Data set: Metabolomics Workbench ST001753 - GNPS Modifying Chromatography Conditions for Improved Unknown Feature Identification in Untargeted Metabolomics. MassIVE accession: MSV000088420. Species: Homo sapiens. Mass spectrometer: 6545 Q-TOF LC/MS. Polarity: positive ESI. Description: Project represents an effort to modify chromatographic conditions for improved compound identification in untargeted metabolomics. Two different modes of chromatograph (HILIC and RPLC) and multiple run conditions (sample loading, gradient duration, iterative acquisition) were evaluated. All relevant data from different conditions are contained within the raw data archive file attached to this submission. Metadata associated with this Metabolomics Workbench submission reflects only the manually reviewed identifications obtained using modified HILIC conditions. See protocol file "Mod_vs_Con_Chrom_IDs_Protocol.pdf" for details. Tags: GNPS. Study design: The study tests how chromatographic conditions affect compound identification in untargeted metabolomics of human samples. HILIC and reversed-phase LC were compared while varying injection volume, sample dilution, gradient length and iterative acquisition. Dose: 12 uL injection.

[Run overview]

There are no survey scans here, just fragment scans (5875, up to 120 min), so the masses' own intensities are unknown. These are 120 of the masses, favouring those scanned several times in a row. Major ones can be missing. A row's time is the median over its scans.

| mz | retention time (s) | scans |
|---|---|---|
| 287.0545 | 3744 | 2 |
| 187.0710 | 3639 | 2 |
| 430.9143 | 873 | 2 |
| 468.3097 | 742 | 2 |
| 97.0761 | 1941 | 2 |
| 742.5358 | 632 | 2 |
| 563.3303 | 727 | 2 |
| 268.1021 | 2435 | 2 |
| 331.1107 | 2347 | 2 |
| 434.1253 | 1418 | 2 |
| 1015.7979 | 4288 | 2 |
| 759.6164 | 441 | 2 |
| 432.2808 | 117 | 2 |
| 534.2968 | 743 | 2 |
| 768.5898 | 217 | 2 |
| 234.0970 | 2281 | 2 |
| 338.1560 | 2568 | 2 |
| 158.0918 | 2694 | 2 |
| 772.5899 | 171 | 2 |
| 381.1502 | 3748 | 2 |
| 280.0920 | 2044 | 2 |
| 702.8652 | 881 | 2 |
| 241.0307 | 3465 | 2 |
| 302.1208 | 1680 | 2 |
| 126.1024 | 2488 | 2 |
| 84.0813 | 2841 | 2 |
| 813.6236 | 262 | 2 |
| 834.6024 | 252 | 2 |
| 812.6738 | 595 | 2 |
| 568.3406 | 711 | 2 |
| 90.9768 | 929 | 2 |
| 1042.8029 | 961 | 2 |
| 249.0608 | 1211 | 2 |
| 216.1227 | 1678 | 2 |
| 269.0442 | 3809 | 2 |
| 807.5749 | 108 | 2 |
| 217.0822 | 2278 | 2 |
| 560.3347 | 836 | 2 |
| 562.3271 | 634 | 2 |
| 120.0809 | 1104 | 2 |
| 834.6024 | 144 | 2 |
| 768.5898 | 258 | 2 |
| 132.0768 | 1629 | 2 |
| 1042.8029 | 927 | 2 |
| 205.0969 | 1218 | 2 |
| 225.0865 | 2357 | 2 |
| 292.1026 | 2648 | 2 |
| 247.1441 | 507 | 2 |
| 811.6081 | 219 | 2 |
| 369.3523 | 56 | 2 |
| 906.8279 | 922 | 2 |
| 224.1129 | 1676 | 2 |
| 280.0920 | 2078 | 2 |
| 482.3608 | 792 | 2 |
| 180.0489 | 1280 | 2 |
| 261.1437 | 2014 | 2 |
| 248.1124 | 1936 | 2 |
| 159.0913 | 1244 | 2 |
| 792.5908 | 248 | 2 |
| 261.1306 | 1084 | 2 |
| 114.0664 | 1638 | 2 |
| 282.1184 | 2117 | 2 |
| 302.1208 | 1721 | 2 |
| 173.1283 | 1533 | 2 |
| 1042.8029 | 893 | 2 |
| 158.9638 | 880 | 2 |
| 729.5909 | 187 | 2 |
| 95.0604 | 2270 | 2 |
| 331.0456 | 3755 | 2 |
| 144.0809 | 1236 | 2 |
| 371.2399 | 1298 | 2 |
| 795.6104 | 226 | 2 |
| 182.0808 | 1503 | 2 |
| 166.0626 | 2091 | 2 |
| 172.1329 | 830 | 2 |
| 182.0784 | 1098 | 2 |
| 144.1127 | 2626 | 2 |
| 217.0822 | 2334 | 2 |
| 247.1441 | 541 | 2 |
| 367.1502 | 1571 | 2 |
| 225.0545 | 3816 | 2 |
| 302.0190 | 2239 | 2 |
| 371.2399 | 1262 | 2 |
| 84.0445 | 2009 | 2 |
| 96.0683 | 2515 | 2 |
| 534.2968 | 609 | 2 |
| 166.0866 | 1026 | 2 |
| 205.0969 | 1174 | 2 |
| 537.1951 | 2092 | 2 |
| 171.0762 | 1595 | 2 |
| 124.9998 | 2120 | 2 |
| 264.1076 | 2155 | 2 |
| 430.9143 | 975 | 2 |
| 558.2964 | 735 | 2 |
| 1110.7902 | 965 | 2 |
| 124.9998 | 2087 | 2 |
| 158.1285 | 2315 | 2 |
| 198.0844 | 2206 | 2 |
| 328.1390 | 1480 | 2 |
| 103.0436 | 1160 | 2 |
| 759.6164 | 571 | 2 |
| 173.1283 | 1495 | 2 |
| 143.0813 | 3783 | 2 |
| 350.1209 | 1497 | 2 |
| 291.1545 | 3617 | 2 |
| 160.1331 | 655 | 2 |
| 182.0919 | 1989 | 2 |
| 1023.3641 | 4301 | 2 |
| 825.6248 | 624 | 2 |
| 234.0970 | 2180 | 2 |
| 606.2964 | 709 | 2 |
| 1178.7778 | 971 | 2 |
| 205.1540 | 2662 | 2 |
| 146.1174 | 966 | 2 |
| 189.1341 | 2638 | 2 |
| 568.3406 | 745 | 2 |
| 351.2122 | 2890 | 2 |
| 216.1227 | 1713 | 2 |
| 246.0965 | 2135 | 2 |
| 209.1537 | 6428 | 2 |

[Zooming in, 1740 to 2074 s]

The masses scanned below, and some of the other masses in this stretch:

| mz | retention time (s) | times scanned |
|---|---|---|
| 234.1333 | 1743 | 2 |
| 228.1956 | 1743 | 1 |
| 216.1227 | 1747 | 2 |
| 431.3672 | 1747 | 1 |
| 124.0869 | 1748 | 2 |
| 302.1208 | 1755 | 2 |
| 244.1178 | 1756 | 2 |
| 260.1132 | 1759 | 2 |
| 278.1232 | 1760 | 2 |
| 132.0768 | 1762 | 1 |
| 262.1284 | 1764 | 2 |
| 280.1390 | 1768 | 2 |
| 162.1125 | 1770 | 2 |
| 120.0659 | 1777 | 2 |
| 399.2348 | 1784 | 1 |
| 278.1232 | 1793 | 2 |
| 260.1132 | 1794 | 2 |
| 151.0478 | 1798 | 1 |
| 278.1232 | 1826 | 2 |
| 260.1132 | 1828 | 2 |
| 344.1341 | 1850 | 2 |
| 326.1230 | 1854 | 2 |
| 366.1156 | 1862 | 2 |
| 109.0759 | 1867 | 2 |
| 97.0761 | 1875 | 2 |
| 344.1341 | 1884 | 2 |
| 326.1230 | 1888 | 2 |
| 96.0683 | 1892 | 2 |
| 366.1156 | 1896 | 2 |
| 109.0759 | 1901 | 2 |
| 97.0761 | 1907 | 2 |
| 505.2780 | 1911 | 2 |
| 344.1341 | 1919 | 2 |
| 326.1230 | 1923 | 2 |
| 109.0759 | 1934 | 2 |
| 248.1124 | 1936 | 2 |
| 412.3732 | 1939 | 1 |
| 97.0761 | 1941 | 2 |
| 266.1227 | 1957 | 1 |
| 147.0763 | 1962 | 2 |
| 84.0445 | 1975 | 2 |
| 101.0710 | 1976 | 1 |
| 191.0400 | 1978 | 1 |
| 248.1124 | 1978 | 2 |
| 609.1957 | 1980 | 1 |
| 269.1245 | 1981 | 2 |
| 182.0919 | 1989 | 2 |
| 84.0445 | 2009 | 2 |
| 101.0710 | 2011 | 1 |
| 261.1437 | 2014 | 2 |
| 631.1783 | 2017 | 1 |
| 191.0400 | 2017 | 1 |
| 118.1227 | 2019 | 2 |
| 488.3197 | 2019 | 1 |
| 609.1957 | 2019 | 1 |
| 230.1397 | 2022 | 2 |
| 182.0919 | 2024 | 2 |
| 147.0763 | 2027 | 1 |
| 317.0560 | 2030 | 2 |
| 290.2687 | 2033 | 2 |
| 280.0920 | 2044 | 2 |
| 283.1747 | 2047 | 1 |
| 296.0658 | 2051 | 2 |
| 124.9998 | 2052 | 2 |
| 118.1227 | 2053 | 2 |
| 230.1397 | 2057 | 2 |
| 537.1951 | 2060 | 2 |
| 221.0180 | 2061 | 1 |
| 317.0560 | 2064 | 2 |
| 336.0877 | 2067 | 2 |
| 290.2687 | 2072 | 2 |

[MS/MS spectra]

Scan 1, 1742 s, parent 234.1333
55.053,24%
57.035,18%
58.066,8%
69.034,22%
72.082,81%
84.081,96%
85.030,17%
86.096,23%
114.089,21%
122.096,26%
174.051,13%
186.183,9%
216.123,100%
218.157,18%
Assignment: Composition C10H20NO5+; not identified further.
Assigned peaks: 216.123 C10H18NO4+ loss of H2O; 122.096 C8H12N+; 86.096 C5H12N+; 84.081 C5H10N+; 69.034 C4H5O+; 58.066 C3H8N+

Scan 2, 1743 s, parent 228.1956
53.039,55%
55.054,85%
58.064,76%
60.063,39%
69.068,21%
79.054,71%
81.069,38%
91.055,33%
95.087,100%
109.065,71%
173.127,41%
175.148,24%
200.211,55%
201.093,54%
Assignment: Composition C13H26NO2+; not identified further.
Assigned peaks: 175.148 C13H19+ loss of 2 H2O + NH3; 109.065 C7H9O+; 91.055 C7H7+; 79.054 C6H7+; 58.064 C3H8N+; 55.054 C4H7+; 53.039 C4H5+

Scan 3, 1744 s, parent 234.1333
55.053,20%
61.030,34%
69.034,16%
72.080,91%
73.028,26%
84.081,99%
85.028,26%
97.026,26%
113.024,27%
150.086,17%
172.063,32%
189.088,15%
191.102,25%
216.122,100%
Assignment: Composition C10H20NO5+; not identified further.
Assigned peaks: 216.122 C10H18NO4+ loss of H2O; 113.024 C5H5O3+; 85.028 C4H5O2+; 84.081 C5H10N+; 73.028 C3H5O2+; 72.080 C4H10N+; 69.034 C4H5O+; 55.053 C4H7+

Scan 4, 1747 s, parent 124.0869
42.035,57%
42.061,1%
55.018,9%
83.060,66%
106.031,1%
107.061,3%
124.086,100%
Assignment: Composition C6H10N3+; not identified further.
Assigned peaks: 124.086 C6H10N3+ precursor; 83.060 C4H7N2+ loss of C2H3N; 42.035 C2H4N+ loss of C4H6N2

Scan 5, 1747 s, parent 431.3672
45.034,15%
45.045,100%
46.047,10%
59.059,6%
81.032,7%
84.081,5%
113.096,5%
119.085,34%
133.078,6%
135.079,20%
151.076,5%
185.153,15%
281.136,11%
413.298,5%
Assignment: Low-mass fragments fit 119.085 C9H11+, 45.034 C2H5O+.

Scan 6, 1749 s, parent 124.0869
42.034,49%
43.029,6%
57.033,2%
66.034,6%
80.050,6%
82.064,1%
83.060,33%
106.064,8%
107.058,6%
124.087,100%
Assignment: Composition C6H10N3+; not identified further.
Assigned peaks: 124.087 C6H10N3+ precursor; 83.060 C4H7N2+ loss of C2H3N; 80.050 C5H6N+ loss of CH4N2; 66.034 C4H4N+ loss of C2H6N2; 42.034 C2H4N+ loss of C4H6N2

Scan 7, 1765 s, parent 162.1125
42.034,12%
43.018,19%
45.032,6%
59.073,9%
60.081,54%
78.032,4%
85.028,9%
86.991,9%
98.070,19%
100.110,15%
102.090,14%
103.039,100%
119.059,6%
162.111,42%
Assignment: Composition C7H16NO3+; not identified further. Likely class: Organonitrogen compounds.
Assigned peaks: 162.111 C7H16NO3+ precursor; 103.039 C4H7O3+ loss of C3H9N; 85.028 C4H5O2+; 60.081 C3H10N+; 43.018 C2H3O+; 42.034 C2H4N+

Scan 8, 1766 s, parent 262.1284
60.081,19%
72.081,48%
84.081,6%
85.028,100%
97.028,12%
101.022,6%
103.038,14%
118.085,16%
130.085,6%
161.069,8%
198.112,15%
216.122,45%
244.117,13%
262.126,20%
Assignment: CAR 4:1;O2, C11H19NO6, [M+H]+; acylcarnitine by its class-specific fragments.
Assigned peaks: 262.126 C11H20NO6+ precursor; 244.117 C11H18NO5+ loss of H2O; 216.122 C10H18NO4+ loss of CH2O2; 198.112 C10H16NO3+ loss of CH2O2 + H2O; 130.085 C6H12NO2+; 118.085 C5H12NO2+; 103.038 C4H7O3+; 101.022 C4H5O3+; 97.028 C5H5O2+; 85.028 C4H5O2+; 84.081 C5H10N+; 72.081 C4H10N+; 60.081 C3H10N+

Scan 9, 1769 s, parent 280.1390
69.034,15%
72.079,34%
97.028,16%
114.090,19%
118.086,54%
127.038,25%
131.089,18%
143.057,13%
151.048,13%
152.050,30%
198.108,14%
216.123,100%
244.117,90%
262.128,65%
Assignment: Ion C11H22NO7+, likely [M+H]+ of C11H21NO7; structure open. Likely class: Carboxylic acids and derivatives.
Chance of each structure for C11H21NO7 [M+H]+: CC(C)C(NCC(=O)C(O)C(O)C(O)CO)C(=O)O, p=0.22; N-(1-Deoxy-1-fructosyl)valine, CC(C)C(NCC1(O)OC(CO)C(O)C1O)C(=O)O, p=0.20; N-(1-deoxy-fructopyranos-1-yl)-valine betaine, CC(C)C(NCC1(O)OCC(O)C(O)C1O)C(=O)O, p=0.19; CC(C)C(NC(C=O)C(O)C(O)C(O)CO)C(=O)O, p=0.08; none of these, p=0.31
Assigned peaks: 262.128 C11H20NO6+ loss of H2O; 244.117 C11H18NO5+ loss of 2 H2O; 216.123 C10H18NO4+ loss of CH2O2 + H2O; 127.038 C6H7O3+; 118.086 C5H12NO2+; 97.028 C5H5O2+; 69.034 C4H5O+

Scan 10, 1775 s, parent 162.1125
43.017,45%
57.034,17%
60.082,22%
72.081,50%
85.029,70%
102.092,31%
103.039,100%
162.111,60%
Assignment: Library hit: Carnitine; C7H16NO3; [M]+; C[N+](C)(C)CC(O)CC(=O)O. Belongs to Organonitrogen compounds.
Assigned peaks: 162.111 C7H16NO3+ precursor; 103.039 C4H7O3+ (*CC(O)CC(=O)O); 102.092 C5H12NO+ loss of C2H4O2; 85.029 C4H5O2+ acylcarnitine marker; 60.082 C3H10N+ protonated trimethylamine; 57.034 C3H5O+; 43.017 C2H3O+

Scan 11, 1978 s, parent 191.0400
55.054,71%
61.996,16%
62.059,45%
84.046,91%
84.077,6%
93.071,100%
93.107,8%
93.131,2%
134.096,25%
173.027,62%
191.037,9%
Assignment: Mass differences fit C5H7NO3 to 61.996.

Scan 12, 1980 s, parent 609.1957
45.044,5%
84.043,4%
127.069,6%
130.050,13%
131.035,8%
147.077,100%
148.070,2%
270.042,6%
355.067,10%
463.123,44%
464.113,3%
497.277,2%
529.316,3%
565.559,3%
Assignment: Low-mass fragments fit 147.077 C5H11N2O3+, 130.050 C5H8NO3+.

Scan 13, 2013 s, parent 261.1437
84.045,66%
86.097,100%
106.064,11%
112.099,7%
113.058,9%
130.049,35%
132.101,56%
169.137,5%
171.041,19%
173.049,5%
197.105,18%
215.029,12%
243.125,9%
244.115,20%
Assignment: Ion C11H21N2O5+, likely [M+H]+ of C11H20N2O5; structure open. A better scan would help confirm this.
Chance of each structure for C11H20N2O5 [M+H]+: gamma-Glutamylleucine, CC(C)CC(NC(=O)CCC(N)C(=O)O)C(=O)O, p=0.31; gamma-Glu-Ile, CCC(C)C(NC(=O)CCC(N)C(=O)O)C(=O)O, p=0.13; Glu-Leu, CC(C)CC(NC(=O)C(N)CCC(=O)O)C(=O)O, p=0.04; none of these, p=0.52
Assigned peaks: 197.105 C10H15NO3+•; 106.064 C7H8N+; 86.097 C5H12N+; 84.045 C4H6NO+

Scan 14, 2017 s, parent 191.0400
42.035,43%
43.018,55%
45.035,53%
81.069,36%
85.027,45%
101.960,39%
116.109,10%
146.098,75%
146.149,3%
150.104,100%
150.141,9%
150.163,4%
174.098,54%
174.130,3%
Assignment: No confident match or formula.

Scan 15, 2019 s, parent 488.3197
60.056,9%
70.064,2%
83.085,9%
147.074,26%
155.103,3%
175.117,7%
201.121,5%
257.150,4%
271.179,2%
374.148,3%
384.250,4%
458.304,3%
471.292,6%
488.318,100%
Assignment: Ion formula probably C21H42N7O6+. A better scan would help confirm this.
Assigned peaks: 488.318 C21H42N7O6+ precursor; 471.292 C21H39N6O6+ loss of NH3; 83.085 C6H11+; 70.064 C4H8N+

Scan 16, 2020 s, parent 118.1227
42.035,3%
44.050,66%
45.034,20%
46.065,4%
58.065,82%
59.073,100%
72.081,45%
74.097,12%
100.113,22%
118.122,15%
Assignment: [M+H]+ of C6H15NO, probably N,N-Diethylethanolamine, CCN(CC)CCO. Likely class: Organonitrogen compounds.
Chance of each structure for C6H15NO [M+H]+: N,N-Diethylethanolamine, CCN(CC)CCO, p=0.80; none of these, p=0.20
Assigned peaks: 118.122 C6H16NO+ precursor; 100.113 C6H14N+ loss of H2O; 74.097 C4H12N+ loss of C2H4O; 72.081 C4H10N+ loss of C2H6O; 58.065 C3H8N+ loss of C3H8O; 45.034 C2H5O+ loss of C4H11N; 44.050 C2H6N+ loss of C4H10O

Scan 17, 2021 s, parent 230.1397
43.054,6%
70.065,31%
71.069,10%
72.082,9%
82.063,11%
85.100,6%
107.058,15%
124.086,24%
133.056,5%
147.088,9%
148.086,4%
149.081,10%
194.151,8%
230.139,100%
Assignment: Composition C12H16N5+; not identified further. A better scan would help confirm this.

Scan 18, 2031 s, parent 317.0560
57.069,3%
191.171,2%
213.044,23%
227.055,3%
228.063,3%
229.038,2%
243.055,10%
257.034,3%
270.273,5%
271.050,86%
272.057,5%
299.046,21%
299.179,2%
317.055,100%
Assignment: Mass differences fit H2O to 299.046, CH2O2 to 271.050, C2H2O3 to 243.055. Tentative formulas, best first: C10H13N4O6S+ 0.14.

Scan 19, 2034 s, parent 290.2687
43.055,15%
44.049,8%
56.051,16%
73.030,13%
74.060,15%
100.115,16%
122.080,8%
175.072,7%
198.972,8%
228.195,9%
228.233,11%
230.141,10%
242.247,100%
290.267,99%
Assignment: Tentative formulas, best first: C16H36NO3+ 0.79. Under C16H36NO3+: assigned ions: 242.247 C15H32NO+, 228.233 C14H30NO+, 228.195 C13H26NO2+, 74.060 C3H8NO+, 44.049 C2H6N+, 43.055 C3H7+.

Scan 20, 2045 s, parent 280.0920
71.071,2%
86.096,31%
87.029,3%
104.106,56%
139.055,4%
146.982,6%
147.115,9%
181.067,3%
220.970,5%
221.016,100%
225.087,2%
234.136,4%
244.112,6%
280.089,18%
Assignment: Composition C8H20NNaO6P+; not identified further. This ion alone may not settle the call.

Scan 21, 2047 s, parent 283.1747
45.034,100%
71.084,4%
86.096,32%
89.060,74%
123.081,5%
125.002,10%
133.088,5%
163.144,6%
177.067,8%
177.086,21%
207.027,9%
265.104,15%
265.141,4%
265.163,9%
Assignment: Low-mass fragments fit 163.144 C7H19N2O2+, 123.081 C8H11O+, 89.060 C4H9O2+, 86.096 C5H12N+, 45.034 C2H5O+. Often a marker: 89.060 (polyethylene glycol unit), 86.096 (leucine or isoleucine immonium); isomers are possible.

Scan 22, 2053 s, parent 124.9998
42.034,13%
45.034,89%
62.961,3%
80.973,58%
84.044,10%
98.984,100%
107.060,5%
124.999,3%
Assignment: Ion C2H6O4P+, likely [M+H]+ of C2H5O4P; structure open.
Chance of each structure: O=P1(O)OCCO1 as [M+H]+, p=0.39; 2-Hydroxyethyl phosphate, O=P(O)(O)OCCO as [M+H-H2O]+, p=0.08; none of these, p=0.53
Assigned peaks: 124.999 C2H6O4P+ precursor; 98.984 H4O4P+ loss of C2H2; 80.973 H2O3P+ loss of C2H4O; 45.034 C2H5O+ loss of HPO3

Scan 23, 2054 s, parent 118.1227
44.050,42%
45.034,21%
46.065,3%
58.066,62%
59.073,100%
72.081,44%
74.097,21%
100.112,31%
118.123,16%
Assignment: [M+H]+ of C6H15NO, probably N,N-Diethylethanolamine, CCN(CC)CCO. Likely class: Organonitrogen compounds.
Chance of each structure for C6H15NO [M+H]+: N,N-Diethylethanolamine, CCN(CC)CCO, p=0.80; none of these, p=0.20
Assigned peaks: 118.123 C6H16NO+ precursor; 100.112 C6H14N+ loss of H2O; 74.097 C4H12N+ loss of C2H4O; 72.081 C4H10N+ loss of C2H6O; 58.066 C3H8N+ loss of C3H8O; 45.034 C2H5O+ loss of C4H11N; 44.050 C2H6N+ loss of C4H10O

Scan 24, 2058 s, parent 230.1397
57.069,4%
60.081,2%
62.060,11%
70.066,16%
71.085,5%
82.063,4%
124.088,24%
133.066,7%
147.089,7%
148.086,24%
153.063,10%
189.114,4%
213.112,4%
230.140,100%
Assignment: Composition C12H16N5+; not identified further. A better scan would help confirm this.

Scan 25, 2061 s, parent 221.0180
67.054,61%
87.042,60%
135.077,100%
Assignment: Ion formula probably C5H11NaO6P+. May be an in-source fragment.

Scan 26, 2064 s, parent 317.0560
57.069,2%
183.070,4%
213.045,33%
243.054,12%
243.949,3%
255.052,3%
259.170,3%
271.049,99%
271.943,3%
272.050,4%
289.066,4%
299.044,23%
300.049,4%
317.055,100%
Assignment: Mass differences fit H2O to 299.044, CH2O2 to 271.049. Tentative formulas, best first: C10H13N4O6S+ 0.17.

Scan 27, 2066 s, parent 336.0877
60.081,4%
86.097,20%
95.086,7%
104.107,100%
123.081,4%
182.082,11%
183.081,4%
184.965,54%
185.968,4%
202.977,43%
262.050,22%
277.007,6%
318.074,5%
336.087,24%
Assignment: Low-mass fragments fit 104.107 C5H14NO+, 95.086 C7H11+, 86.097 C5H12N+. Often a marker: 104.107 (choline); isomers are possible.

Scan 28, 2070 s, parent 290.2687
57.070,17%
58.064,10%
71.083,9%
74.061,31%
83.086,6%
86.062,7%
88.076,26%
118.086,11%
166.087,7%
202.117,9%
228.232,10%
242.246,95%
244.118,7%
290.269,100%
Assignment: Composition C16H36NO3+; not identified further. Likely class: Organonitrogen compounds. A better scan would help confirm this.
Assigned peaks: 290.269 C16H36NO3+ precursor; 228.232 C14H30NO+ loss of C2H6O2; 118.086 C5H12NO2+; 88.076 C4H10NO+; 83.086 C6H11+; 74.061 C3H8NO+; 58.064 C3H8N+; 57.070 C4H9+

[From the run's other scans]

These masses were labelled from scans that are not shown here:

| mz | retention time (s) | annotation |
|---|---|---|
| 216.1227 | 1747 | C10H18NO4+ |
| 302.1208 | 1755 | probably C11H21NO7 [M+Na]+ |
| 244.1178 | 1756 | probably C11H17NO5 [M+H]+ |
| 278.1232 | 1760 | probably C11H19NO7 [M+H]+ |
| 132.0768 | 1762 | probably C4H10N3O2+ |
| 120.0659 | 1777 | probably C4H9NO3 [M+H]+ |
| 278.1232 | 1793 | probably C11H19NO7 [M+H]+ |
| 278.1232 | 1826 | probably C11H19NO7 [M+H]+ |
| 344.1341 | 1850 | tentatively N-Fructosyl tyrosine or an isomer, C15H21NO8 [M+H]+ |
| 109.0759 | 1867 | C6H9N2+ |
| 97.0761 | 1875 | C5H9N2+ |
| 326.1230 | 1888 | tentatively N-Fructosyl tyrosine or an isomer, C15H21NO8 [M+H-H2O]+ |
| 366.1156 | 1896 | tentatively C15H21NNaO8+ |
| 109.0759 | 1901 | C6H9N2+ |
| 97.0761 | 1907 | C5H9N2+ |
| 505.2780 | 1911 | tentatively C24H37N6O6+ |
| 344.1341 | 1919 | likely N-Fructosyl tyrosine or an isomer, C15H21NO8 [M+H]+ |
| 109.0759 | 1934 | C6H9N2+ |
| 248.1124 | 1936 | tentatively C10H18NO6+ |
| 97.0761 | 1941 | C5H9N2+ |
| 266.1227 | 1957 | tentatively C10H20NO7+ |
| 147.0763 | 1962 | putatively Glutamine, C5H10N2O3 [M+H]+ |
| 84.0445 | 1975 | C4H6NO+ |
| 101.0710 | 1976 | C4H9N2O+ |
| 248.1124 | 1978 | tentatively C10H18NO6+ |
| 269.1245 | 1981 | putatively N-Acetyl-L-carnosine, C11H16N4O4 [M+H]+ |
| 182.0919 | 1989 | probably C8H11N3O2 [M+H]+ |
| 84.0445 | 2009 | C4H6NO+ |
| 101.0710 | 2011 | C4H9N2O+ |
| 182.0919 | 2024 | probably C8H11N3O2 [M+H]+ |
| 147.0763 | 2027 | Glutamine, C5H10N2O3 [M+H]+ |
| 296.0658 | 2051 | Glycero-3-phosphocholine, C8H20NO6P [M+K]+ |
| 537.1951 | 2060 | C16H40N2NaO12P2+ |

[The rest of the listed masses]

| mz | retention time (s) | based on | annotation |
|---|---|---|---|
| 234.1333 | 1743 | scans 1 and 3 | C10H20NO5+ |
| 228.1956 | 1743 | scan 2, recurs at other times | C13H26NO2+ (perhaps background, or a peak's tail) |
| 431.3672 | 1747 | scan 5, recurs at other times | unknown (perhaps background, or a peak's tail) |
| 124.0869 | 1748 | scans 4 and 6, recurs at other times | C6H10N3+ (perhaps background, or a peak's tail) |
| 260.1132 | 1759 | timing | probably [M+H-H2O]+ of the molecule that gives 278.1232 (C11H19NO7) |
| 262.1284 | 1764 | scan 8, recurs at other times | CAR 4:1;O2, C11H19NO6 [M+H]+ (perhaps background, or a peak's tail) |
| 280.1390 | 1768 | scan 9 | probably C11H21NO7 [M+H]+ |
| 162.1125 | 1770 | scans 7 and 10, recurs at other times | putatively Carnitine, C7H16NO3 [M]+ (perhaps background, or a peak's tail) |
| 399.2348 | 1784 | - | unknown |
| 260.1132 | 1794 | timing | probably [M+H-H2O]+ of the molecule that gives 278.1232 (C11H19NO7) |
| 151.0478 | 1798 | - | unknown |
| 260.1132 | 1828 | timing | probably [M+H-H2O]+ of the molecule that gives 278.1232 (C11H19NO7) |
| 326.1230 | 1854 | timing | probably [M+H-H2O]+ of the molecule that gives 344.1341 (tentatively N-Fructosyl tyrosine or an isomer) |
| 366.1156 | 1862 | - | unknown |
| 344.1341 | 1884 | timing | probably [M+H]+ of the molecule that gives 326.1230 (tentatively N-Fructosyl tyrosine or an isomer) |
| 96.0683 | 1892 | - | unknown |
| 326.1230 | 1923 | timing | probably [M+H-H2O]+ of the molecule that gives 344.1341 (likely N-Fructosyl tyrosine or an isomer) |
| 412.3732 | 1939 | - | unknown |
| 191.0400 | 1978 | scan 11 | unknown |
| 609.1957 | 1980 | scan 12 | unknown |
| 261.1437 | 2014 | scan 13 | probably C11H20N2O5 [M+H]+ |
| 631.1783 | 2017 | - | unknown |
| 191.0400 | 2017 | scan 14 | unknown |
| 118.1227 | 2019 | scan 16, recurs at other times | likely N,N-Diethylethanolamine, C6H15NO [M+H]+, usually a lab contaminant (perhaps background, or a peak's tail) |
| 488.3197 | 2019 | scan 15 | tentatively C21H42N7O6+ |
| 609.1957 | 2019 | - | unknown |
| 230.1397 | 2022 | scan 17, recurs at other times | probably C12H16N5+ (perhaps background, or a peak's tail) |
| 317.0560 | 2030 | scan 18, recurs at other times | unknown (perhaps background, or a peak's tail) |
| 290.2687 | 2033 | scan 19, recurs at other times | unknown (perhaps background, or a peak's tail) |
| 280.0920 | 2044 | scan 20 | probably C8H20NNaO6P+ |
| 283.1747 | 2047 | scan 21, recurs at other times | unknown (perhaps background, or a peak's tail) |
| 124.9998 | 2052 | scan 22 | probably C2H5O4P [M+H]+ |
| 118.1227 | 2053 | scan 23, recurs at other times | likely N,N-Diethylethanolamine, C6H15NO [M+H]+, usually a lab contaminant (perhaps background, or a peak's tail) |
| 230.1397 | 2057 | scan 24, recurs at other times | probably C12H16N5+ (perhaps background, or a peak's tail) |
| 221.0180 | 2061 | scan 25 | tentatively C5H11NaO6P+ |
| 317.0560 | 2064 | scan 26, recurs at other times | unknown (perhaps background, or a peak's tail) |
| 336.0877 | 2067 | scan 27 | unknown |
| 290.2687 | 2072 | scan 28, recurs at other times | probably C16H36NO3+ (perhaps background, or a peak's tail) |

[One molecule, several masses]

- At 1760 s, 2 masses probably come from one molecule, C11H19NO7: 278.1232 [M+H]+ and 260.1132 [M+H-H2O]+.
- At 1793 s, 2 masses probably come from one molecule, C11H19NO7: 278.1232 [M+H]+ and 260.1132 [M+H-H2O]+.
- At 1826 s, 2 masses probably come from one molecule, C11H19NO7: 278.1232 [M+H]+ and 260.1132 [M+H-H2O]+.
- At 1850 s, 2 masses probably come from one molecule, tentatively N-Fructosyl tyrosine or an isomer (C15H21NO8): 344.1341 [M+H]+ and 326.1230 [M+H-H2O]+.
- At 1888 s, 2 masses probably come from one molecule, tentatively N-Fructosyl tyrosine or an isomer (C15H21NO8): 326.1230 [M+H-H2O]+ and 344.1341 [M+H]+.
- At 1919 s, 2 masses probably come from one molecule, likely N-Fructosyl tyrosine or an isomer (C15H21NO8): 344.1341 [M+H]+ and 326.1230 [M+H-H2O]+.